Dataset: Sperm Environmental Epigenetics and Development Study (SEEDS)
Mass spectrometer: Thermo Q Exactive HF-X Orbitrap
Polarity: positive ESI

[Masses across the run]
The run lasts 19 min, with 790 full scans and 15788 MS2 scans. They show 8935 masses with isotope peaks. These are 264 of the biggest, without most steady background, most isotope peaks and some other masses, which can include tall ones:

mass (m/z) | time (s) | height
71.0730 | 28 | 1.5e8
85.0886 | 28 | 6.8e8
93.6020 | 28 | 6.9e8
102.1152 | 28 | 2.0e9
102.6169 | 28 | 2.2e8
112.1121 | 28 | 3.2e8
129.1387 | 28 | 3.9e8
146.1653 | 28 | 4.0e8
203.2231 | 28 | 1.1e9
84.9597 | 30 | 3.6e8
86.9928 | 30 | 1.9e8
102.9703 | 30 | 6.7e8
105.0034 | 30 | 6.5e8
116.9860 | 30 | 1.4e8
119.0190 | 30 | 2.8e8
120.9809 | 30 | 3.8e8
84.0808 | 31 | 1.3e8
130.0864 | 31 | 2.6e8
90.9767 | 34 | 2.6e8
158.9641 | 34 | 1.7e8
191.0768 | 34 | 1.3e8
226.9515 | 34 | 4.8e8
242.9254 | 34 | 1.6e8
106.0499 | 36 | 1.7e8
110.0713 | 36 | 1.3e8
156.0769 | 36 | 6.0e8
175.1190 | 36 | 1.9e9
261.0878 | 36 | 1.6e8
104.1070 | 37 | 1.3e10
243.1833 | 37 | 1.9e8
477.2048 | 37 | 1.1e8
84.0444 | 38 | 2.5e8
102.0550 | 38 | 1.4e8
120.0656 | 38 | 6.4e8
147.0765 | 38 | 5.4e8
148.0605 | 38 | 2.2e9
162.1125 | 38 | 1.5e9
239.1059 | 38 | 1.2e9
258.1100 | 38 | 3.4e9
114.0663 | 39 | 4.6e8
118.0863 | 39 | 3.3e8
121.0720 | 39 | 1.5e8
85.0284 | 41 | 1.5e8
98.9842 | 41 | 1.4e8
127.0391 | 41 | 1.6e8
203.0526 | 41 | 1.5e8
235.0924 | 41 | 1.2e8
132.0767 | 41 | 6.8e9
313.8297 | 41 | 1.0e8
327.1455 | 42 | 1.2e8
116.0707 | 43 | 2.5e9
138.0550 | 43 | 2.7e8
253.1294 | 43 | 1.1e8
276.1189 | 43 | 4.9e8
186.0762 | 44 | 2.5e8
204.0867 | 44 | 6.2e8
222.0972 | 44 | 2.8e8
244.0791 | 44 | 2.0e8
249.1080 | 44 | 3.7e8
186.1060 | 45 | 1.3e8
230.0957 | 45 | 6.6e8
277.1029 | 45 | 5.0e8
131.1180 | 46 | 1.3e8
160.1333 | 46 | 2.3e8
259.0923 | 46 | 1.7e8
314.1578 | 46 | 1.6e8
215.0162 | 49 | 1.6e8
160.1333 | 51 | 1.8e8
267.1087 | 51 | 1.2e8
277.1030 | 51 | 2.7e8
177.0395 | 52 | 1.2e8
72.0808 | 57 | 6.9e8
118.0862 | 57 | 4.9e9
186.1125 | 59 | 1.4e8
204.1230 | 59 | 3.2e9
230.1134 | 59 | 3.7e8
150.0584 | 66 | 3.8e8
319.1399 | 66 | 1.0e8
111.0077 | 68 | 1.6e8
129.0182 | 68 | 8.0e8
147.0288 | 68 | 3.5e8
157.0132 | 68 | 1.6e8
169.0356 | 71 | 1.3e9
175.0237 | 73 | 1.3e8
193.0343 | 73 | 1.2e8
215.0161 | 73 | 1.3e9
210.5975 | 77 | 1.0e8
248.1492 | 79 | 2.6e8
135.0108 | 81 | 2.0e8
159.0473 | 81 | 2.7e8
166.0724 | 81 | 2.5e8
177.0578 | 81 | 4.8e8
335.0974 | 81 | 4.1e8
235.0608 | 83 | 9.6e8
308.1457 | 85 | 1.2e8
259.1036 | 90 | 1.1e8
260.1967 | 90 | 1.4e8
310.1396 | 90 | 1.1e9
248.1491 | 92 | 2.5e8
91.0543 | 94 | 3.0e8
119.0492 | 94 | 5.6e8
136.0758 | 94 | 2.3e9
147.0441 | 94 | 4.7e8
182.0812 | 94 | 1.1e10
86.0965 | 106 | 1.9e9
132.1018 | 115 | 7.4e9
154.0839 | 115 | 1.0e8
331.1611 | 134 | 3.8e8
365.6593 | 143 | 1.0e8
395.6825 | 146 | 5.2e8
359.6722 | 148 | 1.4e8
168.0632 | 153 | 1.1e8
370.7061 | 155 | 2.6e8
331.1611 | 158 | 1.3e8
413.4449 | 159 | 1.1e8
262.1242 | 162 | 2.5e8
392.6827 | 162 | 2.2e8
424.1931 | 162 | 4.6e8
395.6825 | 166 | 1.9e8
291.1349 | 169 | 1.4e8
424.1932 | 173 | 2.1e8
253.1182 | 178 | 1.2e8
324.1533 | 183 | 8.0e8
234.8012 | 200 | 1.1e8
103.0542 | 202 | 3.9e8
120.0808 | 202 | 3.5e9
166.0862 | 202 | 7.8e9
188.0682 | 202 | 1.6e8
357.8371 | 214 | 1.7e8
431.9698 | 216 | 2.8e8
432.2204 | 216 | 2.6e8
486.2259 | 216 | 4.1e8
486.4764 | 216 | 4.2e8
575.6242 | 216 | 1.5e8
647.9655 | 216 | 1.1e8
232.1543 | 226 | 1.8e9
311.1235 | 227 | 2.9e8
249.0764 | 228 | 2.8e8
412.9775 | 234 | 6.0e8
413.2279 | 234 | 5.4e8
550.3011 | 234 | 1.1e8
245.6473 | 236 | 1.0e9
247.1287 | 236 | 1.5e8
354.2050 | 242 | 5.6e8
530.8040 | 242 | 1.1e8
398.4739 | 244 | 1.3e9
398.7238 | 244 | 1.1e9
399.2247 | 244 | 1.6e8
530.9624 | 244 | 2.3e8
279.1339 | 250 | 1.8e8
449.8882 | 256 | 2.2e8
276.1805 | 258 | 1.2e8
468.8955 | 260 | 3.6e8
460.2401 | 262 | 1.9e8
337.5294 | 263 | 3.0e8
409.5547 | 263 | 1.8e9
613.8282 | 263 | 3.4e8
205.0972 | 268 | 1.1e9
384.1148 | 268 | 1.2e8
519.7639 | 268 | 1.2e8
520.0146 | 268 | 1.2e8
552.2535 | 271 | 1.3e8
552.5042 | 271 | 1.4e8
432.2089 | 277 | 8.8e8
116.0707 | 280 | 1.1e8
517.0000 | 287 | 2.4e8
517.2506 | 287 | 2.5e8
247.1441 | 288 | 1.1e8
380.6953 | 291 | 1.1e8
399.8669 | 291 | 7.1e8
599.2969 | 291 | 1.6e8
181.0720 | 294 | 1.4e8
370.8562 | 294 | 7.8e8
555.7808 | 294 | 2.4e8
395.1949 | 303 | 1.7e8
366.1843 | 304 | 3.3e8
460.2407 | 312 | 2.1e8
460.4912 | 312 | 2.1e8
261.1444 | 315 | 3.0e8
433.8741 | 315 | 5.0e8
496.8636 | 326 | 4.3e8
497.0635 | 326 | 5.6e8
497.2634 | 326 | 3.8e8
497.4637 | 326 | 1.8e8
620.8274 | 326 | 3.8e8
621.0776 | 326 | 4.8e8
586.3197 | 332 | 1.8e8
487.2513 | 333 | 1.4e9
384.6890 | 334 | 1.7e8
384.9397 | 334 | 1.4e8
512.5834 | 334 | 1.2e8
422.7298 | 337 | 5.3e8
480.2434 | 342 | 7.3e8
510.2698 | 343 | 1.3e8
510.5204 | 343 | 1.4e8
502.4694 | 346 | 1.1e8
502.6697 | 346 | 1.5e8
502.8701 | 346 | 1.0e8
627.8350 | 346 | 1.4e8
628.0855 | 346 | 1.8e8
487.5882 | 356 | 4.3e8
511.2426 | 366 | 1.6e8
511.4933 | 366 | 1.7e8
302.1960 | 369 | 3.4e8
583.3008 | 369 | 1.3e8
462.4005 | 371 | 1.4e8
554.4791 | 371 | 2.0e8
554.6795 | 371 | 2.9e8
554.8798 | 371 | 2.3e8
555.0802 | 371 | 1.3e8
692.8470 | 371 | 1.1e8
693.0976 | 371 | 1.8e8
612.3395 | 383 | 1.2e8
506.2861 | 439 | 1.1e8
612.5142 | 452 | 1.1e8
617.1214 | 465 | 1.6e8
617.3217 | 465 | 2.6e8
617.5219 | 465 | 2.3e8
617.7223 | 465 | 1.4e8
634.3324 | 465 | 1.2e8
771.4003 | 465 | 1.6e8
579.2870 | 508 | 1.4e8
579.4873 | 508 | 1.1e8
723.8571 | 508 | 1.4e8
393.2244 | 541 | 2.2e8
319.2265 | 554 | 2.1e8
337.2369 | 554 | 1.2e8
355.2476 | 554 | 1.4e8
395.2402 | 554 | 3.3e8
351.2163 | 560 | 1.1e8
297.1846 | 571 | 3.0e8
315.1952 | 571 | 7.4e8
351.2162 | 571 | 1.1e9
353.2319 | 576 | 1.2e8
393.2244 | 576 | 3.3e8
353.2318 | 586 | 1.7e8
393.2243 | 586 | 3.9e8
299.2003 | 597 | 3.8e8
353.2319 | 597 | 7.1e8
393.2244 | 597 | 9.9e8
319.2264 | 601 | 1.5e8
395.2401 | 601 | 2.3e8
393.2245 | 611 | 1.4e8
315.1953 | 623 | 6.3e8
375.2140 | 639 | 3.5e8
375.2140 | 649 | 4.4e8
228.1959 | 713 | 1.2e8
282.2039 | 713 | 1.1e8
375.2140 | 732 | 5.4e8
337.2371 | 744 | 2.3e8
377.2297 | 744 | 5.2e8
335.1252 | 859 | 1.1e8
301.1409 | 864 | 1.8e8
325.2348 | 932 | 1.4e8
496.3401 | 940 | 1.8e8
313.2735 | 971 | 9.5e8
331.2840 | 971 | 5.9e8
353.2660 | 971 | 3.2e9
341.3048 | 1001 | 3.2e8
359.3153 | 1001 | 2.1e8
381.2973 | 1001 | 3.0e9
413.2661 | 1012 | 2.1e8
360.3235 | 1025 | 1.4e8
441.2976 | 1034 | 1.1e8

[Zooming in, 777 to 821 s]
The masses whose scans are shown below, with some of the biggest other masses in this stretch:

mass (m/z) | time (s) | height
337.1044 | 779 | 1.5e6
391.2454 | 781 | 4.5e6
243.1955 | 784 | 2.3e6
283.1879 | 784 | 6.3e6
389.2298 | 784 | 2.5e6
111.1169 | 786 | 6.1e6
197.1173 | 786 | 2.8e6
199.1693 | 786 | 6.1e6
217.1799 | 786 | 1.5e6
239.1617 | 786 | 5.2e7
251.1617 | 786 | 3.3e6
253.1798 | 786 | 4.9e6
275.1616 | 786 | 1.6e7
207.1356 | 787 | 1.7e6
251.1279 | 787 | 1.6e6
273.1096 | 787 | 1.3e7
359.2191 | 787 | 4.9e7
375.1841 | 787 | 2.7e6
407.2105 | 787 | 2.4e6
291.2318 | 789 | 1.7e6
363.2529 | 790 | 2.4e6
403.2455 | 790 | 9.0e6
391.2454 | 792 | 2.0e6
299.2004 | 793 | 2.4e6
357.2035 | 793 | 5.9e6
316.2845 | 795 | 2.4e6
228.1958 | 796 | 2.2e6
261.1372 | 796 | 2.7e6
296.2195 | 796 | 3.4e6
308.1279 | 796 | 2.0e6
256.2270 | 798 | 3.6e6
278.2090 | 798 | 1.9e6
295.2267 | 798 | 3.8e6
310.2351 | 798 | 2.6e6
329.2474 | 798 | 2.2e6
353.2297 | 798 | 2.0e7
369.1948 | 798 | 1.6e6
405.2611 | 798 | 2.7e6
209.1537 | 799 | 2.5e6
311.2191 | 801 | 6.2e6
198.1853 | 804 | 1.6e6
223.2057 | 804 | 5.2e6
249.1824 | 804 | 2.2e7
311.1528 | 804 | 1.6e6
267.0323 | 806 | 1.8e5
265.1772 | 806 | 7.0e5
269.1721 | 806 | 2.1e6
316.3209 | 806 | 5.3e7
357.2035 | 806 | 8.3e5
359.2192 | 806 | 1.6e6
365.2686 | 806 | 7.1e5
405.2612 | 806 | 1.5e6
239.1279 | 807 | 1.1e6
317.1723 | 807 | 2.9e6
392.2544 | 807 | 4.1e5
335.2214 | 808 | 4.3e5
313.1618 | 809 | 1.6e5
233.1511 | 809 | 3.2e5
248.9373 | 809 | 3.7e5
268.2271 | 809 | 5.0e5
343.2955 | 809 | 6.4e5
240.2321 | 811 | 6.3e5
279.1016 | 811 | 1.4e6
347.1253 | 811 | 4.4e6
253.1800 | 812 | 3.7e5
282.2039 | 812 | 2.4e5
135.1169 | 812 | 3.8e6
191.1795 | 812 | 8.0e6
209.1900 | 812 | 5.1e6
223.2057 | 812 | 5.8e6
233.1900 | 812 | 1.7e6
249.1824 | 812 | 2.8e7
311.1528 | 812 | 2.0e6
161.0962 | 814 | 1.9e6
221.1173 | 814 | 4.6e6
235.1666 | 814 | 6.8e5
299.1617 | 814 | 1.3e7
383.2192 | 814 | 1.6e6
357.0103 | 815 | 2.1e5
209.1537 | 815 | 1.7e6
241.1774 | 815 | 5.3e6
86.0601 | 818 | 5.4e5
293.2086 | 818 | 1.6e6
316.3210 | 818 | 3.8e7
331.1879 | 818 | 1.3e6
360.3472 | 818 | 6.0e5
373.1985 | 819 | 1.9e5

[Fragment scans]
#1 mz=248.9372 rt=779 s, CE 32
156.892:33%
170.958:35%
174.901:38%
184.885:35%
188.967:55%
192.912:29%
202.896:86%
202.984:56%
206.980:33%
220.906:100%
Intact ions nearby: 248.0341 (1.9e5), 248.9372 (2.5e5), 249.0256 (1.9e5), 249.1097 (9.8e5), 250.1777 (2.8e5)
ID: Likely inorganic or metal-containing ion. The spectrum may be mixed.

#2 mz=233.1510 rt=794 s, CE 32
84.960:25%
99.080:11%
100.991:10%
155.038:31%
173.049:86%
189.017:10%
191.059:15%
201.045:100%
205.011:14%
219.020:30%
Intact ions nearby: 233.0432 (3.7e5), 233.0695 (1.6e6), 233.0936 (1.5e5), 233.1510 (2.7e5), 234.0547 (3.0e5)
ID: Composition C13H22NaO2+; not identified further. This ion alone may not settle the call. Some main peaks are unassigned, so the spectrum may be mixed. The spectrum may be mixed.

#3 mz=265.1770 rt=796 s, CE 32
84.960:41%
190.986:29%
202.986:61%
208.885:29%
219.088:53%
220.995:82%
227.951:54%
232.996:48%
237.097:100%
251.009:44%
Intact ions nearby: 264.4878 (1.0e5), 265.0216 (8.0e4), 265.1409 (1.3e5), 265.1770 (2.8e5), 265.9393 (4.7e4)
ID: No formula scored well. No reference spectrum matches. The spectrum may be mixed.

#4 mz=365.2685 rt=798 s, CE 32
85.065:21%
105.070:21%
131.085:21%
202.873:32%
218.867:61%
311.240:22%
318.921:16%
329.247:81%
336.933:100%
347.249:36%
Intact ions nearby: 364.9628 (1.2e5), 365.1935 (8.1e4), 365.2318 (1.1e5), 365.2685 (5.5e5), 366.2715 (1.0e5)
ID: Tentative composition C22H37O4+. Some main peaks are unassigned, so the spectrum may be mixed.

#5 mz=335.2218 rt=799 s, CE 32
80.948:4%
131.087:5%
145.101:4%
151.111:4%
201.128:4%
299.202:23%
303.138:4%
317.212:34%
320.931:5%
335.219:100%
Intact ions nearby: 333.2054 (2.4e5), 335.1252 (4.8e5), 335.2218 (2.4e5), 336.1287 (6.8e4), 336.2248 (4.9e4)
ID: Neutral losses: H2O to 317.212. No formula scored well. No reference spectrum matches. The spectrum may be mixed.

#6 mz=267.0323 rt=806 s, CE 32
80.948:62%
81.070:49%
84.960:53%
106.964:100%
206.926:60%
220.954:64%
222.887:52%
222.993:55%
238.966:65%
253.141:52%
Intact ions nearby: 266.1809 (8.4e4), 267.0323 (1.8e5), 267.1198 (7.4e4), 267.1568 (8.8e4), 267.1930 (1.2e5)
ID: Likely inorganic or metal-containing ion. The spectrum may be mixed.

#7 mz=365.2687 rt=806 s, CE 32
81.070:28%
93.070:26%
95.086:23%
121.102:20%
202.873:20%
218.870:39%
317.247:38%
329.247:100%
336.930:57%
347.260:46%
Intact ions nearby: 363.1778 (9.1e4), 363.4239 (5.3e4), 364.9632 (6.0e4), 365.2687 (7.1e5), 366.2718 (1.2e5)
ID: Composition C22H37O4+; not identified further.
Peak formulas, by exact mass:
- m/z 329.247 C22H33O2+
- m/z 317.247 C21H33O2+
- m/z 121.102 C9H13+
- m/z 95.086 C7H11+
- m/z 93.070 C7H9+
- m/z 81.070 C6H9+

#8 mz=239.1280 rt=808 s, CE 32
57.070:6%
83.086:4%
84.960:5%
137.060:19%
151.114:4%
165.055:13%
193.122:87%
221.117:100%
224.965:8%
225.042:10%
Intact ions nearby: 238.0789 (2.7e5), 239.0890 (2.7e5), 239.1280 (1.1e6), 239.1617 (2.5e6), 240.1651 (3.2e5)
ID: Ion C13H19O4+, likely [M+H]+ of C13H18O4; structure open.
Peak formulas, by exact mass:
- m/z 221.117 C13H17O3+
- m/z 193.122 C12H17O2+
- m/z 165.055 C9H9O3+
- m/z 137.060 C8H9O2+
- m/z 83.086 C6H11+
- m/z 57.070 C4H9+

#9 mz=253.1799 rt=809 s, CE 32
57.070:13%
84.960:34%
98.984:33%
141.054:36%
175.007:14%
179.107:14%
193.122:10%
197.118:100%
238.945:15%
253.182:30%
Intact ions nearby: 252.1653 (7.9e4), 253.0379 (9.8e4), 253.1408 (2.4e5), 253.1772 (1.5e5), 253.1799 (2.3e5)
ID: Ion C15H25O3+, likely [M+H]+ of C15H24O3; structure open. This scan alone may not settle the call. The spectrum may be mixed.
Peak formulas, by exact mass:
- m/z 253.182 precursor
- m/z 197.118 C11H17O3+
- m/z 193.122 C12H17O2+
- m/z 179.107 C11H15O2+
- m/z 141.054 C7H9O3+
- m/z 57.070 C4H9+

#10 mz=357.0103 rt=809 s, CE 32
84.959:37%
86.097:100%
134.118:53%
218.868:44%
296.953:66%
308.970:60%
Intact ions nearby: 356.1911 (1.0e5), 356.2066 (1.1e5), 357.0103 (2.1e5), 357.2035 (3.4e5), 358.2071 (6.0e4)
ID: Likely inorganic or metal-containing ion. The spectrum may be mixed.

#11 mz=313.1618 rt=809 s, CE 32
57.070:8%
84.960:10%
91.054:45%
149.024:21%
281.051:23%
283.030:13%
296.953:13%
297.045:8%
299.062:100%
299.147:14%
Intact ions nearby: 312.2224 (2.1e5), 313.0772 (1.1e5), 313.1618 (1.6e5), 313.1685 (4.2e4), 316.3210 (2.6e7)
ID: Fragments with one fitting formula: 91.054 C7H7+, 57.070 C4H9+. No formula scored well. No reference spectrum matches. The spectrum may be mixed.

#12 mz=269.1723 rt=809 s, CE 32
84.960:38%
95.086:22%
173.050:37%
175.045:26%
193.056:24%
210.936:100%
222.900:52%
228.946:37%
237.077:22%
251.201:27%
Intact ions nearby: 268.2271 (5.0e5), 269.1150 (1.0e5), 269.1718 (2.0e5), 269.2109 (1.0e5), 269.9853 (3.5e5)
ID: No formula scored well. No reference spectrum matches. The spectrum may be mixed.

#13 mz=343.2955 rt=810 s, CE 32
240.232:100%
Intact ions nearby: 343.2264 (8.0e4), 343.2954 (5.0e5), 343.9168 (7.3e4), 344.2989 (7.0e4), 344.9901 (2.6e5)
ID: Composition C19H39N2O3+; not identified further.
Peak formulas, by exact mass:
- m/z 240.232 C15H30NO+

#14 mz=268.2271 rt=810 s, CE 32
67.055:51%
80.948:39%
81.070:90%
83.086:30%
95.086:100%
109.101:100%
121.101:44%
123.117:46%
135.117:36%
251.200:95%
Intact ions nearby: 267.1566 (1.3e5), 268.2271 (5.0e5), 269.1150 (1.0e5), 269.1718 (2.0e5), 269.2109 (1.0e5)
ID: Composition C16H30NO2+; not identified further.
Peak formulas, by exact mass:
- m/z 135.117 C10H15+
- m/z 123.117 C9H15+
- m/z 121.101 C9H13+
- m/z 109.101 C8H13+
- m/z 95.086 C7H11+
- m/z 83.086 C6H11+
- m/z 81.070 C6H9+
- m/z 67.055 C5H7+

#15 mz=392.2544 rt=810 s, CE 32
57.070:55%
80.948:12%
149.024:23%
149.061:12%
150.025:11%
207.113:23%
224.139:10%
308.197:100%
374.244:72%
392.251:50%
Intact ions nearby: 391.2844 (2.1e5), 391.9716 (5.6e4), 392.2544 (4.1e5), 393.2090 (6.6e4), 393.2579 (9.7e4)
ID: Ion C21H34N3O4+, likely [M+H]+ of C21H33N3O4; structure open.
Chance of each structure for C21H33N3O4 [M+H]+:
- 19% CC(C)(C)C(=O)Nc1cc(NC(=O)C(C)(C)C)c(O)c(NC(=O)C(C)(C)C)c1 (in silico)
- 81% not listed
Peak formulas, by exact mass:
- m/z 392.251 precursor
- m/z 374.244 C21H32N3O3+
- m/z 308.197 C16H26N3O3+
- m/z 224.139 C11H18N3O2+
- m/z 207.113 C11H15N2O2+
- m/z 149.061 C9H9O2+
- m/z 149.024 C8H5O3+
- m/z 57.070 C4H9+

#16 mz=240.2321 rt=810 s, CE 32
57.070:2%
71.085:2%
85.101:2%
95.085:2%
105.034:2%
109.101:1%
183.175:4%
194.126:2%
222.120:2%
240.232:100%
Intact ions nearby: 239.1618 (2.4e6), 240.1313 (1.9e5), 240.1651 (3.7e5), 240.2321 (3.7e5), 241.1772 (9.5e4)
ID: Tentative composition C15H30NO+. The spectrum may be mixed.
Chance of each structure for C15H31NO2 [M+H-H2O]+:
- 10% Lauric isopropanolamide, CCCCCCCCCCCC(=O)NCC(C)O
- 90% not listed
Peak formulas, by exact mass:
- m/z 240.232 precursor
- m/z 183.175 C12H23O+
- m/z 109.101 C8H13+
- m/z 95.085 C7H11+
- m/z 85.101 C6H13+
- m/z 71.085 C5H11+
- m/z 57.070 C4H9+

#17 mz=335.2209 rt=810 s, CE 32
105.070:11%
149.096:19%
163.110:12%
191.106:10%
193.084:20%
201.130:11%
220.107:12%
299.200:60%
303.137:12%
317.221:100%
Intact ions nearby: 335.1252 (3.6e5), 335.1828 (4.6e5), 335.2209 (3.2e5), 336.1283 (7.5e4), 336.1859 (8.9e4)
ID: Composition C20H31O4+; not identified further. This scan alone may not settle the call. The spectrum may be mixed.

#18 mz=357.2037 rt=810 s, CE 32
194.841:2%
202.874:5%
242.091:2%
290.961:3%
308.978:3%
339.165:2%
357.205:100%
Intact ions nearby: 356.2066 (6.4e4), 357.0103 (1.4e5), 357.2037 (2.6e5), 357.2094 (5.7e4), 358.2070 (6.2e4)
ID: Tentative composition C20H30NaO4+. This scan alone may not settle the call.

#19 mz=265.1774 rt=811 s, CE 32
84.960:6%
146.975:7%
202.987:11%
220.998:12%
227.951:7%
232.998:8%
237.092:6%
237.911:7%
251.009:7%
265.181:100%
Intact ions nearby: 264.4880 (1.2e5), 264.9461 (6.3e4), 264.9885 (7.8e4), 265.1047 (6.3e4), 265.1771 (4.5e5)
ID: No formula scored well. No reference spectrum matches.

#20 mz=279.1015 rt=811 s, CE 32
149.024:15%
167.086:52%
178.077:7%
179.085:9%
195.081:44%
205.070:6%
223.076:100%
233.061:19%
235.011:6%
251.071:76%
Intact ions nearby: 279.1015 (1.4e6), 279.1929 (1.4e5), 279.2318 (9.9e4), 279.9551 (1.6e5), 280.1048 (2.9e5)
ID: Composition C18H15O3+; not identified further.
Peak formulas, by exact mass:
- m/z 251.071 C16H11O3+
- m/z 223.076 C15H11O2+
- m/z 195.081 C14H11O+
- m/z 179.085 C14H11+
- m/z 167.086 C13H11+
- m/z 149.024 C8H5O3+

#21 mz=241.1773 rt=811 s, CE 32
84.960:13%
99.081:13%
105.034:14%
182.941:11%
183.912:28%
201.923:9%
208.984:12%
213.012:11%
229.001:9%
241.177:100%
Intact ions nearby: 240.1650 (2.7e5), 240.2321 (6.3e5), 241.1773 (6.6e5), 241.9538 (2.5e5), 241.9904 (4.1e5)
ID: Tentative composition C12H26NaO3+. This spectrum alone may not be enough to confirm it. The spectrum may be mixed.

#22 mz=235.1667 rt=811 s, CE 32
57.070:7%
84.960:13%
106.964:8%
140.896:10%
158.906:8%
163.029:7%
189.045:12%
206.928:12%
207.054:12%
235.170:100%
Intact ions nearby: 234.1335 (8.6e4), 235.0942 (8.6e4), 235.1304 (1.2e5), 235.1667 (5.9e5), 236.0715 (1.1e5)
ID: Fragments with one fitting formula: 57.070 C4H9+. No formula scored well. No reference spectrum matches.

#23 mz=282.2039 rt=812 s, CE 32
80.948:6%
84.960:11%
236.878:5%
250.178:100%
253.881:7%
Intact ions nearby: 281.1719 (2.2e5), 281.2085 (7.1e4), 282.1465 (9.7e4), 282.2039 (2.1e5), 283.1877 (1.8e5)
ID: Tentative composition C14H29NNaO3+. This scan alone may not settle the call.
Peak formulas, by exact mass:
- m/z 250.178 C13H25NNaO2+

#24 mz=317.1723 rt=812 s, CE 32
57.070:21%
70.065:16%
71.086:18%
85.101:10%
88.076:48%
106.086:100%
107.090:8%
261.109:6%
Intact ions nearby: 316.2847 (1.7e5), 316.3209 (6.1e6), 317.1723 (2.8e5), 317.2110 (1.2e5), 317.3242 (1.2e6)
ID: Fragments with one fitting formula: 106.086 C4H12NO2+, 88.076 C4H10NO+, 85.101 C6H13+, 71.086 C5H11+, 70.065 C4H8N+, 57.070 C4H9+. No formula scored well. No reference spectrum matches. The spectrum may be mixed.

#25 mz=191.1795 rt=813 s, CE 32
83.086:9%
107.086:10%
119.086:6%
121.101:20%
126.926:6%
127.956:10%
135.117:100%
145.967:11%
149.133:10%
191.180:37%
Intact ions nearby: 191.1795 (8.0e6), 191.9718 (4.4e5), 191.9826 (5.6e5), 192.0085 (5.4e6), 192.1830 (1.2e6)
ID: Tentative composition C14H23+.
Peak formulas, by exact mass:
- m/z 191.180 precursor
- m/z 149.133 C11H17+
- m/z 135.117 C10H15+
- m/z 121.101 C9H13+
- m/z 119.086 C9H11+
- m/z 107.086 C8H11+
- m/z 83.086 C6H11+

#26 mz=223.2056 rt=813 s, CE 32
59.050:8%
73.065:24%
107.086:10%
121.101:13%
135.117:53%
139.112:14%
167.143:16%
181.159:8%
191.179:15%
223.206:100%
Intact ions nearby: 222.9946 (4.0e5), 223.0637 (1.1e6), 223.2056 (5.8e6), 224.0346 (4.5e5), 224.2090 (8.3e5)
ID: Composition C15H27O+; not identified further.
Peak formulas, by exact mass:
- m/z 223.206 precursor
- m/z 191.179 C14H23+
- m/z 181.159 C12H21O+
- m/z 167.143 C11H19O+
- m/z 139.112 C9H15O+
- m/z 135.117 C10H15+
- m/z 121.101 C9H13+
- m/z 107.086 C8H11+
- m/z 73.065 C4H9O+
- m/z 59.050 C3H7O+

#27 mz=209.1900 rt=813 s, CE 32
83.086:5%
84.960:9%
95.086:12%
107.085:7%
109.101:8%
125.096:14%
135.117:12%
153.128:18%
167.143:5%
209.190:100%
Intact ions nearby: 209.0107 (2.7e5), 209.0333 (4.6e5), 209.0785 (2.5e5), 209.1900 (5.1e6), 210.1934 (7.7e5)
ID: Composition C14H25O+; not identified further.
Peak formulas, by exact mass:
- m/z 209.190 precursor
- m/z 167.143 C11H19O+
- m/z 153.128 C10H17O+
- m/z 135.117 C10H15+
- m/z 125.096 C8H13O+
- m/z 109.101 C8H13+
- m/z 107.085 C8H11+
- m/z 95.086 C7H11+
- m/z 83.086 C6H11+

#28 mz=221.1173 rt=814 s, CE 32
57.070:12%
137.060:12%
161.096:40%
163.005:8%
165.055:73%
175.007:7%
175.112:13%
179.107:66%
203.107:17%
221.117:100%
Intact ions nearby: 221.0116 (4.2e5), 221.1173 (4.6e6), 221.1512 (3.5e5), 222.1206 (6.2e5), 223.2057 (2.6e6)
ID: Composition C13H17O3+; not identified further.
Peak formulas, by exact mass:
- m/z 221.117 precursor
- m/z 203.107 C13H15O2+
- m/z 179.107 C11H15O2+
- m/z 175.112 C12H15O+
- m/z 165.055 C9H9O3+
- m/z 161.096 C11H13O+
- m/z 137.060 C8H9O2+
- m/z 57.070 C4H9+

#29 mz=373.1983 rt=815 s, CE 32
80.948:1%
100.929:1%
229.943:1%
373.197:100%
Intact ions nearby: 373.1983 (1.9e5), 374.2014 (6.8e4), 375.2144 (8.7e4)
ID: Tentative composition C20H30NaO5+.

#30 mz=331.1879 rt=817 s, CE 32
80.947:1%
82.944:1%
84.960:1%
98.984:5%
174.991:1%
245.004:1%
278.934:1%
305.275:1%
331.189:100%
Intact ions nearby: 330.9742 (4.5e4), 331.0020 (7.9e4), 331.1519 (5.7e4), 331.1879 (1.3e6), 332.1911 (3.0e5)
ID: Tentative composition C18H28NaO4+. This scan alone may not settle the call.

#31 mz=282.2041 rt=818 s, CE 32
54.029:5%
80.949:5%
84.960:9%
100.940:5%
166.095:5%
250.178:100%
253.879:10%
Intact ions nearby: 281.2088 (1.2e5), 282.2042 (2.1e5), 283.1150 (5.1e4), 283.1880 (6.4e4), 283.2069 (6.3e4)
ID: Tentative composition C14H29NNaO3+. This scan alone may not settle the call.
Peak formulas, by exact mass:
- m/z 250.178 C13H25NNaO2+

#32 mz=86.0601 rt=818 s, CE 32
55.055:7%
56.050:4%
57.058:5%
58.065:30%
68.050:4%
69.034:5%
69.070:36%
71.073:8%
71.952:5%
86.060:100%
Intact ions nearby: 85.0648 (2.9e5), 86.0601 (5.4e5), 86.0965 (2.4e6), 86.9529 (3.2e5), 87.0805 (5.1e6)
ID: Composition C4H8NO+; not identified further. May be an in-source fragment. The spectrum may be mixed.

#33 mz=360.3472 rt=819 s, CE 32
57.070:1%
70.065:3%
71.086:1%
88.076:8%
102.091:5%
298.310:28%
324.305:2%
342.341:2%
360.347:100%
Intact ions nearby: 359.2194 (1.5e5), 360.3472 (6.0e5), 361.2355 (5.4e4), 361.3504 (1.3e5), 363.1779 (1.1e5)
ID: Composition C21H46NO3+; not identified further.
Peak formulas, by exact mass:
- m/z 360.347 precursor
- m/z 298.310 C19H40NO+
- m/z 102.091 C5H12NO+
- m/z 88.076 C4H10NO+
- m/z 71.086 C5H11+
- m/z 70.065 C4H8N+
- m/z 57.070 C4H9+

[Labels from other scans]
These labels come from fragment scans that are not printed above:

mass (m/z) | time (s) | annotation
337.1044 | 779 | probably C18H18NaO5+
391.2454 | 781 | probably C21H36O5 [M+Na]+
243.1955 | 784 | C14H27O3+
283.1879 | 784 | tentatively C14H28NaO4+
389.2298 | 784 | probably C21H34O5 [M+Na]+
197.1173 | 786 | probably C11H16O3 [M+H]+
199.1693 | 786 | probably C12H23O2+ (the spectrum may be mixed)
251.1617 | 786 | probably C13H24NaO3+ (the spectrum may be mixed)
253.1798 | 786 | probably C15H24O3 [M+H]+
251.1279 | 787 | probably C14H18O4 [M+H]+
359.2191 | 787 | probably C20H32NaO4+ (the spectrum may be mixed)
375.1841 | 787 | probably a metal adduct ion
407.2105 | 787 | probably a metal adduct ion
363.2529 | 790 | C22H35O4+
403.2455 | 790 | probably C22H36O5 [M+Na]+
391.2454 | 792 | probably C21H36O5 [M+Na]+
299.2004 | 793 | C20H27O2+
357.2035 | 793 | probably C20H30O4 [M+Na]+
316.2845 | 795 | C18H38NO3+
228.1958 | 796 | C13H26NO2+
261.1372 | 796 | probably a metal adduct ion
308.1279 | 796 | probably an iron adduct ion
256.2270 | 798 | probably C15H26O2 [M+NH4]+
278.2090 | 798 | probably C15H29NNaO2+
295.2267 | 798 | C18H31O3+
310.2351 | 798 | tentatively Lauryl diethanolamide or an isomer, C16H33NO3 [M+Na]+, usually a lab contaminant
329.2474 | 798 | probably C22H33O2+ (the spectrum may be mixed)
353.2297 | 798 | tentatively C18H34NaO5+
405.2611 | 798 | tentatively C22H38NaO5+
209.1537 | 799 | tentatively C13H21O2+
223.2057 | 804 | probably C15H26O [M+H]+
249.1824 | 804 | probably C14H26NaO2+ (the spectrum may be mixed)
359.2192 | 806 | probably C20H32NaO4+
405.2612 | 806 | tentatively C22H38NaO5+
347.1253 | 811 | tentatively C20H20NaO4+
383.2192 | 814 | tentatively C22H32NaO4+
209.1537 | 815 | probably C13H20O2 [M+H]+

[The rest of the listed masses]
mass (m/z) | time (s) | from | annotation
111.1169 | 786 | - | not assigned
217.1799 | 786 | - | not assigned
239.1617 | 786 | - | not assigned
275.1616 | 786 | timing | probably [M+Na]+ of the molecule that gives 253.1798 (C15H24O3)
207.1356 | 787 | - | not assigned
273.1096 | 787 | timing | probably [M+Na]+ of the molecule that gives 251.1279 (C14H18O4)
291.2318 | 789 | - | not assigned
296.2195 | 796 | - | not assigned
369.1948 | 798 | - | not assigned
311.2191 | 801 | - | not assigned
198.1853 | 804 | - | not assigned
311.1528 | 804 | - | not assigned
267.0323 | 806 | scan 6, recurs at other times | probably an inorganic or metal-containing ion (perhaps background, or a peak's tail)
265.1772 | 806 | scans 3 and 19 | not assigned
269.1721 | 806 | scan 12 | not assigned
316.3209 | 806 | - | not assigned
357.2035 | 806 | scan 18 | tentatively C20H30NaO4+
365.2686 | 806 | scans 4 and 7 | tentatively C22H37O4+ (the spectrum may be mixed)
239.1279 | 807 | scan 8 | probably C13H18O4 [M+H]+
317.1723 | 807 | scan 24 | not assigned
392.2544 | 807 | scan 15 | probably C21H33N3O4 [M+H]+
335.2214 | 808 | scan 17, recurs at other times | probably C20H31O4+ (the spectrum may be mixed) (perhaps background, or a peak's tail)
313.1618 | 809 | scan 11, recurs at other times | not assigned (perhaps background, or a peak's tail)
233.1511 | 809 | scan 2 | probably C13H22NaO2+ (the spectrum may be mixed)
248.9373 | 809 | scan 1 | probably an inorganic or metal-containing ion
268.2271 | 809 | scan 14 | C16H30NO2+
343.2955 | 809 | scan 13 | C19H39N2O3+
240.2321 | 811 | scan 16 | tentatively C15H30NO+ (the spectrum may be mixed)
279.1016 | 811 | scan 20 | C18H15O3+
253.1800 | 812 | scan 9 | probably C15H24O3 [M+H]+ (the spectrum may be mixed)
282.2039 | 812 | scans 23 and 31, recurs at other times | tentatively C14H29NNaO3+ (perhaps background, or a peak's tail)
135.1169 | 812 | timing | probably an in-source fragment of the molecule that gives 209.1900 (C14H25O+)
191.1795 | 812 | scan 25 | tentatively C14H23+
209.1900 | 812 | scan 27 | C14H25O+
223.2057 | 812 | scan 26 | C15H27O+
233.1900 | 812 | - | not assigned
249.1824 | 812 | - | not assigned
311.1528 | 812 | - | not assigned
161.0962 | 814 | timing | probably an in-source fragment of the molecule that gives 221.1173 (C13H17O3+)
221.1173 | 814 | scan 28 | C13H17O3+
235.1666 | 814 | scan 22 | not assigned
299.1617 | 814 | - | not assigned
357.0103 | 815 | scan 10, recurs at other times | probably an inorganic or metal-containing ion (perhaps background, or a peak's tail)
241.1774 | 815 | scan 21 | tentatively C12H26NaO3+ (the spectrum may be mixed)
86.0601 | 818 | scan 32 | probably C4H8NO+ (the spectrum may be mixed)
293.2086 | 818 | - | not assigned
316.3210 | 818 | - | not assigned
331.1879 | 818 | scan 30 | tentatively C18H28NaO4+
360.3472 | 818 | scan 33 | C21H46NO3+
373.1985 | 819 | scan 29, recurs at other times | tentatively C20H30NaO5+ (perhaps background, or a peak's tail)

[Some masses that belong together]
- At 786 s, 2 masses probably come from one molecule, C15H24O3: 253.1798 [M+H]+ and 275.1616 [M+Na]+.
- At 787 s, 2 masses probably come from one molecule, C14H18O4: 251.1279 [M+H]+ and 273.1096 [M+Na]+.